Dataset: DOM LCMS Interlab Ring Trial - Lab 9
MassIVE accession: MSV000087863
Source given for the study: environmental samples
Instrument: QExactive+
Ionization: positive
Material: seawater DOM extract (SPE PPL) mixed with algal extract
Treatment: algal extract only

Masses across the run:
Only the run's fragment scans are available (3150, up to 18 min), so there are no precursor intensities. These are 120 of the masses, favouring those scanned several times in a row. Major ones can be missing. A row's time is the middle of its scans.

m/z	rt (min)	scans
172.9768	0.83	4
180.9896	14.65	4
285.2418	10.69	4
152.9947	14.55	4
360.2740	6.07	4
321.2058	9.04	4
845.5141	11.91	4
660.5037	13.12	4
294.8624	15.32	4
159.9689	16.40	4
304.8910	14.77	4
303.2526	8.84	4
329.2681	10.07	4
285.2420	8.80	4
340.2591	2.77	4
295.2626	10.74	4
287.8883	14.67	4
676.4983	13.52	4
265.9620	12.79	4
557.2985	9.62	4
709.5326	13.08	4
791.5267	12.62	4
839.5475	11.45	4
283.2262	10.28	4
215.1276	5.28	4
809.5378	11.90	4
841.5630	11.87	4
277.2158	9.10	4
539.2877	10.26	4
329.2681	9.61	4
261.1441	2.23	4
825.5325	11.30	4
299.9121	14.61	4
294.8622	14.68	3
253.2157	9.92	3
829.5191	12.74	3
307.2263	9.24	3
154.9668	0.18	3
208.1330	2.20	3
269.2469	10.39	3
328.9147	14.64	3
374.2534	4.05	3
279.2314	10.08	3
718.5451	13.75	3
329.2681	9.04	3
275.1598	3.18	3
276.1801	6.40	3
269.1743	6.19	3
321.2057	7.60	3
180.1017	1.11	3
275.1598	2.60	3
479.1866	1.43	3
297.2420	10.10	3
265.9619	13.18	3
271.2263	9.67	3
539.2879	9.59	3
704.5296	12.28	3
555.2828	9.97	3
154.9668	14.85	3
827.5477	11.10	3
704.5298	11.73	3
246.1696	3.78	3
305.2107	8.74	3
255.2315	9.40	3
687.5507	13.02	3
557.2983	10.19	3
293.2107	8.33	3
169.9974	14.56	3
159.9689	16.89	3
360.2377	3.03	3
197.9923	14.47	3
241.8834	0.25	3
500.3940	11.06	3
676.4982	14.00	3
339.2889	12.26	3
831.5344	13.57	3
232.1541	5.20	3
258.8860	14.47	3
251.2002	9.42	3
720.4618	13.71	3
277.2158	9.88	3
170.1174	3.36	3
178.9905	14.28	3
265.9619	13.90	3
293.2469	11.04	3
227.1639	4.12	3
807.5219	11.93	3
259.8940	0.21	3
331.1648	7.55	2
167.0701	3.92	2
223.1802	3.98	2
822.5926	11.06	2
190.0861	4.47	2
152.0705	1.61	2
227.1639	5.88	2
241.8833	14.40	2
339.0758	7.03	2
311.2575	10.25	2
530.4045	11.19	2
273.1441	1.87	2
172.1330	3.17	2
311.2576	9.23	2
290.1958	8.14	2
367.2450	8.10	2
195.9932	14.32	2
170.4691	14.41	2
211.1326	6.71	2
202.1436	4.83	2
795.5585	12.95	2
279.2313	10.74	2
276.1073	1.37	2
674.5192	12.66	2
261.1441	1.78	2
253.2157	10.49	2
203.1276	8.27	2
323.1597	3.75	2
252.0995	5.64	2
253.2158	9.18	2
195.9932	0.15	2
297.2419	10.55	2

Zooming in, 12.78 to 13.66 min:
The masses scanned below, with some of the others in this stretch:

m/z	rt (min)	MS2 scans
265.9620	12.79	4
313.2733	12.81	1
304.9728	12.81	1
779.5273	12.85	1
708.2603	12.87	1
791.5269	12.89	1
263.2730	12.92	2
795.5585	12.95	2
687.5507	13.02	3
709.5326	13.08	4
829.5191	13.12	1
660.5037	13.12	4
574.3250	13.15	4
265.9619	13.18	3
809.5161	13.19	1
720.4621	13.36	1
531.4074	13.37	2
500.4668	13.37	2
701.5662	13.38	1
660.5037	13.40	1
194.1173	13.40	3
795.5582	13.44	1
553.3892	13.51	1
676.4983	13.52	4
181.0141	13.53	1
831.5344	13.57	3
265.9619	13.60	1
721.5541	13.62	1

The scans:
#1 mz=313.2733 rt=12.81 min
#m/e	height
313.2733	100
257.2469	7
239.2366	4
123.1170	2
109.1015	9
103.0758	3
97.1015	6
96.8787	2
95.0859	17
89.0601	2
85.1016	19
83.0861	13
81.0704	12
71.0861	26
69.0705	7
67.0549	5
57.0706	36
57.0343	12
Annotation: Probably MG 16:0, C19H38O4, as [M+H-H2O]+.
Annotated peaks: 57.0343 C3H5O+; 57.0706 C4H9+; 67.0549 C5H7+; 69.0705 C5H9+; 71.0861 C5H11+; 81.0704 C6H9+; 83.0861 C6H11+; 85.1016 C6H13+; 95.0859 C7H11+; 97.1015 C7H13+; 103.0758 C5H11O2+; 109.1015 C8H13+; 123.1170 C9H15+; 239.2366 C16H31O+ (C3H6O2 lost); 313.2733 C19H37O3+ (precursor)

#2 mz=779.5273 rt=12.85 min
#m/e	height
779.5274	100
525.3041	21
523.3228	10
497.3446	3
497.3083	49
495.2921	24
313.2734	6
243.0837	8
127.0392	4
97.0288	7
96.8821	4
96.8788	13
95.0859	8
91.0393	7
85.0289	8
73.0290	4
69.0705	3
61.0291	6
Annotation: By mass alone: 127.0392 C6H7O3+, 97.0288 C5H5O2+, 95.0859 C7H11+, 91.0393 C3H7O3+, 85.0289 C4H5O2+, 73.0290 C3H5O2+, 69.0705 C5H9+.

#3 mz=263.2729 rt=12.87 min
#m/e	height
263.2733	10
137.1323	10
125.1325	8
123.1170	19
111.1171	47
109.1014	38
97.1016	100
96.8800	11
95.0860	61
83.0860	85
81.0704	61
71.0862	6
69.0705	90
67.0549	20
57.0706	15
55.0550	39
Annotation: Ion formula C19H35+; adduct and structure open.
Annotated peaks: 55.0550 C4H7+; 57.0706 C4H9+; 67.0549 C5H7+; 69.0705 C5H9+; 71.0862 C5H11+; 81.0704 C6H9+; 83.0860 C6H11+; 95.0860 C7H11+; 97.1016 C7H13+; 109.1014 C8H13+; 111.1171 C8H15+; 123.1170 C9H15+; 125.1325 C9H17+; 137.1323 C10H17+; 263.2733 C19H35+ (precursor)

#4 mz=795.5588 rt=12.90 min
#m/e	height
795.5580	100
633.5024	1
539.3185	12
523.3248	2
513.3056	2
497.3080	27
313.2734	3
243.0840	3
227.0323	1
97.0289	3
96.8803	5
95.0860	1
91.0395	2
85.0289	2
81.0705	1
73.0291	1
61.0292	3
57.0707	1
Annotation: Likely formula C43H80O11 ([M+Na]+, ion C43H80NaO11+).
Annotated peaks: 57.0707 C4H9+; 61.0292 C2H5O2+; 81.0705 C6H9+; 85.0289 C4H5O2+; 91.0395 C3H7O3+; 95.0860 C7H11+; 97.0289 C5H5O2+; 243.0840 C9H16NaO6+; 313.2734 C19H37O3+; 497.3080 C25H46NaO8+; 523.3248 C27H48NaO8+; 539.3185 C27H48NaO9+; 795.5580 C43H80NaO11+ (precursor)

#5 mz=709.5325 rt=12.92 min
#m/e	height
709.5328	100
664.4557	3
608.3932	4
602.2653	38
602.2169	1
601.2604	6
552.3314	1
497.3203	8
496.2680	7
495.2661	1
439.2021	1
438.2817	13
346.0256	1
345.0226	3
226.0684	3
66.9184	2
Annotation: Best ion formula, uncertain: C38H74N2NaO8+. Another ion of the same compound would help confirm this.

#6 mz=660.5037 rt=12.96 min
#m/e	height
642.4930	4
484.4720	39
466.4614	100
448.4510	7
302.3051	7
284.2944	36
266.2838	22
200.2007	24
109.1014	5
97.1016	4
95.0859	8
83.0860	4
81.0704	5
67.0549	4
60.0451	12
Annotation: Likely formula C36H69NO9 ([M+H]+, ion C36H70NO9+). Likely class: Sphingolipids.
Annotated peaks: 60.0451 C2H6NO+; 81.0704 C6H9+; 95.0859 C7H11+; 109.1014 C8H13+; 200.2007 C12H26NO+; 266.2838 C18H36N+; 284.2944 C18H38NO+; 302.3051 C18H40NO2+; 448.4510 C30H58NO+; 466.4614 C30H60NO2+; 484.4720 C30H62NO3+
Ranked candidates for C36H69NO9 [M+H]+: CCCCCCCCCCCCCCCC(O)C(COC1OC(C(=O)O)C(O)C(O)C1O)NC(=O)CCCCCCCCCCC (in silico) (20%); other (80%)

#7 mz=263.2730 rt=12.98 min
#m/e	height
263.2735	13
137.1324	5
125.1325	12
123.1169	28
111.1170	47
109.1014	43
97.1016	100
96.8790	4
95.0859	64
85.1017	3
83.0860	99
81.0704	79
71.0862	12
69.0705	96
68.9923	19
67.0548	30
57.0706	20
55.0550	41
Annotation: Ion formula C19H35+; adduct and structure open.
Annotated peaks: 55.0550 C4H7+; 57.0706 C4H9+; 67.0548 C5H7+; 69.0705 C5H9+; 71.0862 C5H11+; 81.0704 C6H9+; 83.0860 C6H11+; 95.0859 C7H11+; 97.1016 C7H13+; 109.1014 C8H13+; 111.1170 C8H15+; 123.1169 C9H15+; 125.1325 C9H17+; 137.1324 C10H17+; 263.2735 C19H35+ (precursor)

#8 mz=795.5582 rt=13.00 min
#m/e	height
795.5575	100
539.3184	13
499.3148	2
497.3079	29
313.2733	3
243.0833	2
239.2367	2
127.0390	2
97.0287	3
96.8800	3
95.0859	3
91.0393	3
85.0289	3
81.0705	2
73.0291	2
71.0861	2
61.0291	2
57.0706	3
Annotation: Likely formula C43H80O11 ([M+Na]+, ion C43H80NaO11+).
Annotated peaks: 57.0706 C4H9+; 61.0291 C2H5O2+; 71.0861 C5H11+; 73.0291 C3H5O2+; 81.0705 C6H9+; 85.0289 C4H5O2+; 91.0393 C3H7O3+; 95.0859 C7H11+; 97.0287 C5H5O2+; 127.0390 C6H7O3+; 239.2367 C16H31O+; 313.2733 C19H37O3+; 497.3079 C25H46NaO8+; 539.3184 C27H48NaO9+; 795.5575 C43H80NaO11+ (precursor)

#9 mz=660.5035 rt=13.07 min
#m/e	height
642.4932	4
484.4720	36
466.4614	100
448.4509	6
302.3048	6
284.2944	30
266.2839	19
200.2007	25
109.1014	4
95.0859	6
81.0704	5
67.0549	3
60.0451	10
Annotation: Likely formula C36H69NO9 ([M+H]+, ion C36H70NO9+). Likely class: Sphingolipids.
Annotated peaks: 60.0451 C2H6NO+; 81.0704 C6H9+; 95.0859 C7H11+; 200.2007 C12H26NO+; 266.2839 C18H36N+; 284.2944 C18H38NO+; 448.4509 C30H58NO+; 466.4614 C30H60NO2+; 484.4720 C30H62NO3+; 642.4932 C36H68NO8+ (H2O lost)
Ranked candidates for C36H69NO9 [M+H]+: CCCCCCCCCCCCCCCC(O)C(COC1OC(C(=O)O)C(O)C(O)C1O)NC(=O)CCCCCCCCCCC (in silico) (20%); other (80%)

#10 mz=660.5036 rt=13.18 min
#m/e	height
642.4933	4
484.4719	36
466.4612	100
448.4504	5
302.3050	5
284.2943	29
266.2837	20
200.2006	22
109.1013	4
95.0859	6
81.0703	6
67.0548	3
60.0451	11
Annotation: Likely formula C36H69NO9 ([M+H]+, ion C36H70NO9+). Likely class: Sphingolipids.
Annotated peaks: 60.0451 C2H6NO+; 81.0703 C6H9+; 95.0859 C7H11+; 200.2006 C12H26NO+; 266.2837 C18H36N+; 284.2943 C18H38NO+; 302.3050 C18H40NO2+; 466.4612 C30H60NO2+; 484.4719 C30H62NO3+
Ranked candidates for C36H69NO9 [M+H]+: CCCCCCCCCCCCCCCC(O)C(COC1OC(C(=O)O)C(O)C(O)C1O)NC(=O)CCCCCCCCCCC (in silico) (20%); other (80%)

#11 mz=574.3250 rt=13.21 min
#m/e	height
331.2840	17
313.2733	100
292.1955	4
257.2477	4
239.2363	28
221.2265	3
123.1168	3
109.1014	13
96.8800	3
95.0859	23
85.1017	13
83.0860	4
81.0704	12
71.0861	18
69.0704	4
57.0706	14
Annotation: A weak lead: SQMG 16:0, C25H48O11S, [M+NH4]+.
Annotated peaks: 57.0706 C4H9+; 69.0704 C5H9+; 71.0861 C5H11+; 81.0704 C6H9+; 83.0860 C6H11+; 85.1017 C6H13+; 95.0859 C7H11+; 109.1014 C8H13+; 313.2733 C19H37O3+; 331.2840 C19H39O4+

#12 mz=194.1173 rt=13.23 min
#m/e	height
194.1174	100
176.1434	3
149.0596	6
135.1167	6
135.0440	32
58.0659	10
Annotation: Ion formula C11H16NO2+; adduct and structure open.
Annotated peaks: 58.0659 C3H8N+; 135.0440 C8H7O2+ (C3H9N lost); 135.1167 C10H15+ (CHNO2 lost); 149.0596 C9H9O2+ (C2H7N lost); 194.1174 C11H16NO2+ (precursor)

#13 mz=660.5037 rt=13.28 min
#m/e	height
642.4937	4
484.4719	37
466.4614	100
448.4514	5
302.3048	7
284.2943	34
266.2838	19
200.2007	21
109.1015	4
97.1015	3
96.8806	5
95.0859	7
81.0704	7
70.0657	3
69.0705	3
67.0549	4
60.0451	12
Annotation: Likely formula C36H69NO9 ([M+H]+, ion C36H70NO9+). Likely class: Sphingolipids.
Annotated peaks: 60.0451 C2H6NO+; 81.0704 C6H9+; 95.0859 C7H11+; 109.1015 C8H13+; 200.2007 C12H26NO+; 266.2838 C18H36N+; 448.4514 C30H58NO+; 466.4614 C30H60NO2+; 484.4719 C30H62NO3+; 642.4937 C36H68NO8+ (H2O lost)
Ranked candidates for C36H69NO9 [M+H]+: CCCCCCCCCCCCCCCC(O)C(COC1OC(C(=O)O)C(O)C(O)C1O)NC(=O)CCCCCCCCCCC (in silico) (20%); other (80%)

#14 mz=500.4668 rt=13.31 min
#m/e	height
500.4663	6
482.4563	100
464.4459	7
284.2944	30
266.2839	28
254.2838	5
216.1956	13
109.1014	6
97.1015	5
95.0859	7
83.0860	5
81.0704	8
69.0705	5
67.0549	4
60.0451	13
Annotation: Ion formula C30H62NO4+; adduct and structure open. Likely class: Sphingolipids.
Annotated peaks: 60.0451 C2H6NO+; 69.0705 C5H9+; 81.0704 C6H9+; 83.0860 C6H11+; 95.0859 C7H11+; 97.1015 C7H13+; 109.1014 C8H13+; 216.1956 C12H26NO2+; 254.2838 C17H36N+; 266.2839 C18H36N+; 284.2944 C18H38NO+; 464.4459 C30H58NO2+ (2 H2O lost); 482.4563 C30H60NO3+ (H2O lost); 500.4663 C30H62NO4+ (precursor)

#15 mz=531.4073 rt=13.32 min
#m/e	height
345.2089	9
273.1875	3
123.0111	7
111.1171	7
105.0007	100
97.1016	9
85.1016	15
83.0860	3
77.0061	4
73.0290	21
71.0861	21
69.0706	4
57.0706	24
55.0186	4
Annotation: C30H58O5S, [M+H]+: CCCCCCCCCCCCOC(=O)CCSCCC(=O)OCCCCCCC(O)CCCCC or an isomer (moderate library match). Chain isomers are possible. Class: Carboxylic acids and derivatives.
Annotated peaks: 71.0861 C5H11+; 73.0290 C3H5O2+; 77.0061 C2H5OS+; 83.0860 C6H11+; 85.1016 C6H13+; 97.1016 C7H13+; 105.0007 C3H5O2S+; 111.1171 C8H15+; 123.0111 C3H7O3S+

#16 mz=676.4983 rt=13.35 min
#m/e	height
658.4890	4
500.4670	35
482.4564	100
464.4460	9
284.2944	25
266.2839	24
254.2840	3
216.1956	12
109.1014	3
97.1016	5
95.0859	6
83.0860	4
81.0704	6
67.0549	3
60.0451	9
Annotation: Likely formula C36H69NO10 ([M+H]+, ion C36H70NO10+).
Annotated peaks: 60.0451 C2H6NO+; 81.0704 C6H9+; 83.0860 C6H11+; 95.0859 C7H11+; 97.1016 C7H13+; 216.1956 C12H26NO2+; 266.2839 C18H36N+; 284.2944 C18H38NO+; 464.4460 C30H58NO2+; 482.4564 C30H60NO3+; 500.4670 C30H62NO4+
Ranked candidates for C36H69NO10 [M+H]+: CCCCCCCCCCCCCCCC(O)C(COC1OC(C(=O)O)C(O)C(O)C1O)NC(=O)C(O)CCCCCCCCCC (in silico) (19%); other (81%)

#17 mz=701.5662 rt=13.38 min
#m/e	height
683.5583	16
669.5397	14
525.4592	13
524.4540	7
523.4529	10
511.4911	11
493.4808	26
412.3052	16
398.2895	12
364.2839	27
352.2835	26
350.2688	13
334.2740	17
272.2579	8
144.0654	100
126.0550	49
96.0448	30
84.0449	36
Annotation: Losses from the precursor: H2O to 683.5583. By mass alone: 144.0654 C6H10NO3+, 126.0550 C6H8NO2+, 96.0448 C5H6NO+, 84.0449 C4H6NO+.

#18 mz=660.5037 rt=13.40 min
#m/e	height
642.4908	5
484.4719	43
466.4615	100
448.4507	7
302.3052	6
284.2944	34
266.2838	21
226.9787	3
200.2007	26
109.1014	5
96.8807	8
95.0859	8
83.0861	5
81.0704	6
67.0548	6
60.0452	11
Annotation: Likely formula C36H69NO9 ([M+H]+, ion C36H70NO9+). Likely class: Sphingolipids.
Annotated peaks: 60.0452 C2H6NO+; 67.0548 C5H7+; 81.0704 C6H9+; 83.0861 C6H11+; 95.0859 C7H11+; 109.1014 C8H13+; 200.2007 C12H26NO+; 266.2838 C18H36N+; 284.2944 C18H38NO+; 302.3052 C18H40NO2+; 466.4615 C30H60NO2+; 484.4719 C30H62NO3+
Ranked candidates for C36H69NO9 [M+H]+: CCCCCCCCCCCCCCCC(O)C(COC1OC(C(=O)O)C(O)C(O)C1O)NC(=O)CCCCCCCCCCC (in silico) (20%); other (80%)

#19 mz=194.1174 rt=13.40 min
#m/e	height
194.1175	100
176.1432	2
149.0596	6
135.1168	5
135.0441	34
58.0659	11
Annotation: Ion formula C11H16NO2+; adduct and structure open.
Annotated peaks: 58.0659 C3H8N+; 135.0441 C8H7O2+ (C3H9N lost); 135.1168 C10H15+ (CHNO2 lost); 149.0596 C9H9O2+ (C2H7N lost); 194.1175 C11H16NO2+ (precursor)

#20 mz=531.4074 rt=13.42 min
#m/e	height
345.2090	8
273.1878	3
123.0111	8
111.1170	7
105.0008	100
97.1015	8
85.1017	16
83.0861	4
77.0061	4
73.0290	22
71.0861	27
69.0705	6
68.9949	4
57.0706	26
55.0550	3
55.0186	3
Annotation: C30H58O5S, [M+H]+: CCCCCCCCCCCCOC(=O)CCSCCC(=O)OCCCCCCC(O)CCCCC or an isomer (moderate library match). Chain, branch and double-bond positions are not determined. (Organic acids and derivatives / Carboxylic acids and derivatives).
Annotated peaks: 71.0861 C5H11+; 73.0290 C3H5O2+; 77.0061 C2H5OS+; 83.0861 C6H11+; 85.1017 C6H13+; 97.1015 C7H13+; 105.0008 C3H5O2S+; 111.1170 C8H15+; 123.0111 C3H7O3S+; 273.1878 C15H29O2S+; 345.2090 C18H33O4S+

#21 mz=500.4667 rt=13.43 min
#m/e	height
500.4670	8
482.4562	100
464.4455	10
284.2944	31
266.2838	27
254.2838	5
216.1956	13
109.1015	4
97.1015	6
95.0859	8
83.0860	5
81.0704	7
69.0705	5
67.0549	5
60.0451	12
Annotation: A weak lead: Cer 30:0;O3, C30H61NO4, [M+H]+.
Annotated peaks: 60.0451 C2H6NO+; 67.0549 C5H7+; 69.0705 C5H9+; 81.0704 C6H9+; 83.0860 C6H11+; 95.0859 C7H11+; 97.1015 C7H13+; 216.1956 C12H26NO2+; 254.2838 C17H36N+; 266.2838 C18H36N+; 284.2944 C18H38NO+; 482.4562 C30H60NO3+ (H2O lost); 500.4670 C30H62NO4+ (precursor)

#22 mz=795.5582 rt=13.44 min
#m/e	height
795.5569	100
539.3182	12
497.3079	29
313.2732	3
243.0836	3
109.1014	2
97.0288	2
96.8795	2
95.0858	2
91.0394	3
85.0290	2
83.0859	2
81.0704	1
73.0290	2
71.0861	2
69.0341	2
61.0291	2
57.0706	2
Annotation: Likely formula C43H80O11 ([M+Na]+, ion C43H80NaO11+).
Annotated peaks: 57.0706 C4H9+; 61.0291 C2H5O2+; 69.0341 C4H5O+; 71.0861 C5H11+; 73.0290 C3H5O2+; 81.0704 C6H9+; 83.0859 C6H11+; 85.0290 C4H5O2+; 91.0394 C3H7O3+; 95.0858 C7H11+; 97.0288 C5H5O2+; 109.1014 C8H13+; 243.0836 C9H16NaO6+; 497.3079 C25H46NaO8+; 795.5569 C43H80NaO11+ (precursor)

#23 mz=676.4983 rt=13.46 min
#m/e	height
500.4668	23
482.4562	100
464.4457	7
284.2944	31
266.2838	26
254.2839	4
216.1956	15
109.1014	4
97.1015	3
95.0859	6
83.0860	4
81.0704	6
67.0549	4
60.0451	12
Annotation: Likely formula C36H69NO10 ([M+H]+, ion C36H70NO10+).
Annotated peaks: 60.0451 C2H6NO+; 81.0704 C6H9+; 95.0859 C7H11+; 216.1956 C12H26NO2+; 254.2839 C17H36N+; 266.2838 C18H36N+; 284.2944 C18H38NO+; 464.4457 C30H58NO2+; 482.4562 C30H60NO3+; 500.4668 C30H62NO4+
Ranked candidates for C36H69NO10 [M+H]+: CCCCCCCCCCCCCCCC(O)C(COC1OC(C(=O)O)C(O)C(O)C1O)NC(=O)C(O)CCCCCCCCCC (in silico) (19%); other (81%)

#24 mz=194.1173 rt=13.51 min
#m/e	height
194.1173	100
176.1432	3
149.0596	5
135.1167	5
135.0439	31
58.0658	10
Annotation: Ion formula C11H16NO2+; adduct and structure open.
Annotated peaks: 58.0658 C3H8N+; 135.0439 C8H7O2+ (C3H9N lost); 135.1167 C10H15+ (CHNO2 lost); 149.0596 C9H9O2+ (C2H7N lost); 194.1173 C11H16NO2+ (precursor)

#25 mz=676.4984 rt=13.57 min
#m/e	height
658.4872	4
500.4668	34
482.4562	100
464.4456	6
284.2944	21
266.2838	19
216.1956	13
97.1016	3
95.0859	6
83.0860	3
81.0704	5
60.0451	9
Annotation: Likely formula C36H69NO10 ([M+H]+, ion C36H70NO10+).
Annotated peaks: 60.0451 C2H6NO+; 81.0704 C6H9+; 95.0859 C7H11+; 216.1956 C12H26NO2+; 266.2838 C18H36N+; 284.2944 C18H38NO+; 482.4562 C30H60NO3+; 500.4668 C30H62NO4+
Ranked candidates for C36H69NO10 [M+H]+: CCCCCCCCCCCCCCCC(O)C(COC1OC(C(=O)O)C(O)C(O)C1O)NC(=O)C(O)CCCCCCCCCC (in silico) (19%); other (81%)

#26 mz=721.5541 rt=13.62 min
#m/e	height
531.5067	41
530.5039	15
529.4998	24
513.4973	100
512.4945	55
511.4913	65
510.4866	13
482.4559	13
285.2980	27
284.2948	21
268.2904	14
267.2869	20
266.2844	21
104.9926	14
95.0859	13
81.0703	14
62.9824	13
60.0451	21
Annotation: By mass alone: 95.0859 C7H11+, 81.0703 C6H9+.

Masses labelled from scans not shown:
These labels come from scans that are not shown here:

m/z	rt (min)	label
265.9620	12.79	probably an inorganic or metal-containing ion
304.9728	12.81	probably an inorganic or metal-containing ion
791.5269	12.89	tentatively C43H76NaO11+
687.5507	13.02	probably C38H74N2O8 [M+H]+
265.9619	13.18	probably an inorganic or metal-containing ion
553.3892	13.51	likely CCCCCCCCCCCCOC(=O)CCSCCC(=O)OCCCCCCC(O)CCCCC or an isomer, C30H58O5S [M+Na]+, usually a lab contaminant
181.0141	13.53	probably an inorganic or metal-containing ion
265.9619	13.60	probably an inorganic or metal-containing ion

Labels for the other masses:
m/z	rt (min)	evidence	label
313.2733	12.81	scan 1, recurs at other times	likely MG 16:0, C19H38O4 [M+H-H2O]+ (perhaps background, or a peak's tail)
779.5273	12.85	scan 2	not assigned
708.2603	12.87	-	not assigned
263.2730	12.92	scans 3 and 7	C19H35+
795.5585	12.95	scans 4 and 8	probably C43H80O11 [M+Na]+
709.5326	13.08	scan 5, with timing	probably [M+Na]+ of the molecule that gives 687.5507 (C38H74N2O8)
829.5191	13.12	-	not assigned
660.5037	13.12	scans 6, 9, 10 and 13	probably C36H69NO9 [M+H]+
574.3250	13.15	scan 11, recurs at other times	tentatively SQMG 16:0, C25H48O11S [M+NH4]+ (perhaps background, or a peak's tail)
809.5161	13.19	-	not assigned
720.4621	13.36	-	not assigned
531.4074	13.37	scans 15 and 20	tentatively CCCCCCCCCCCCOC(=O)CCSCCC(=O)OCCCCCCC(O)CCCCC or an isomer, C30H58O5S [M+H]+, usually a lab contaminant
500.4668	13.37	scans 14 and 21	tentatively Cer 30:0;O3, C30H61NO4 [M+H]+
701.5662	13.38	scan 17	not assigned
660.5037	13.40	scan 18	probably C36H69NO9 [M+H]+
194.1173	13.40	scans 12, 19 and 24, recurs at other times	C11H16NO2+ (perhaps background, or a peak's tail)
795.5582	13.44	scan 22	probably C43H80O11 [M+Na]+
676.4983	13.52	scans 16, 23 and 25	probably C36H69NO10 [M+H]+
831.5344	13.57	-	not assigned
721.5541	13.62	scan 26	not assigned

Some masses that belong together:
- At 13.02 min, 2 masses probably come from one molecule, C38H74N2O8: 687.5507 [M+H]+ and 709.5326 [M+Na]+.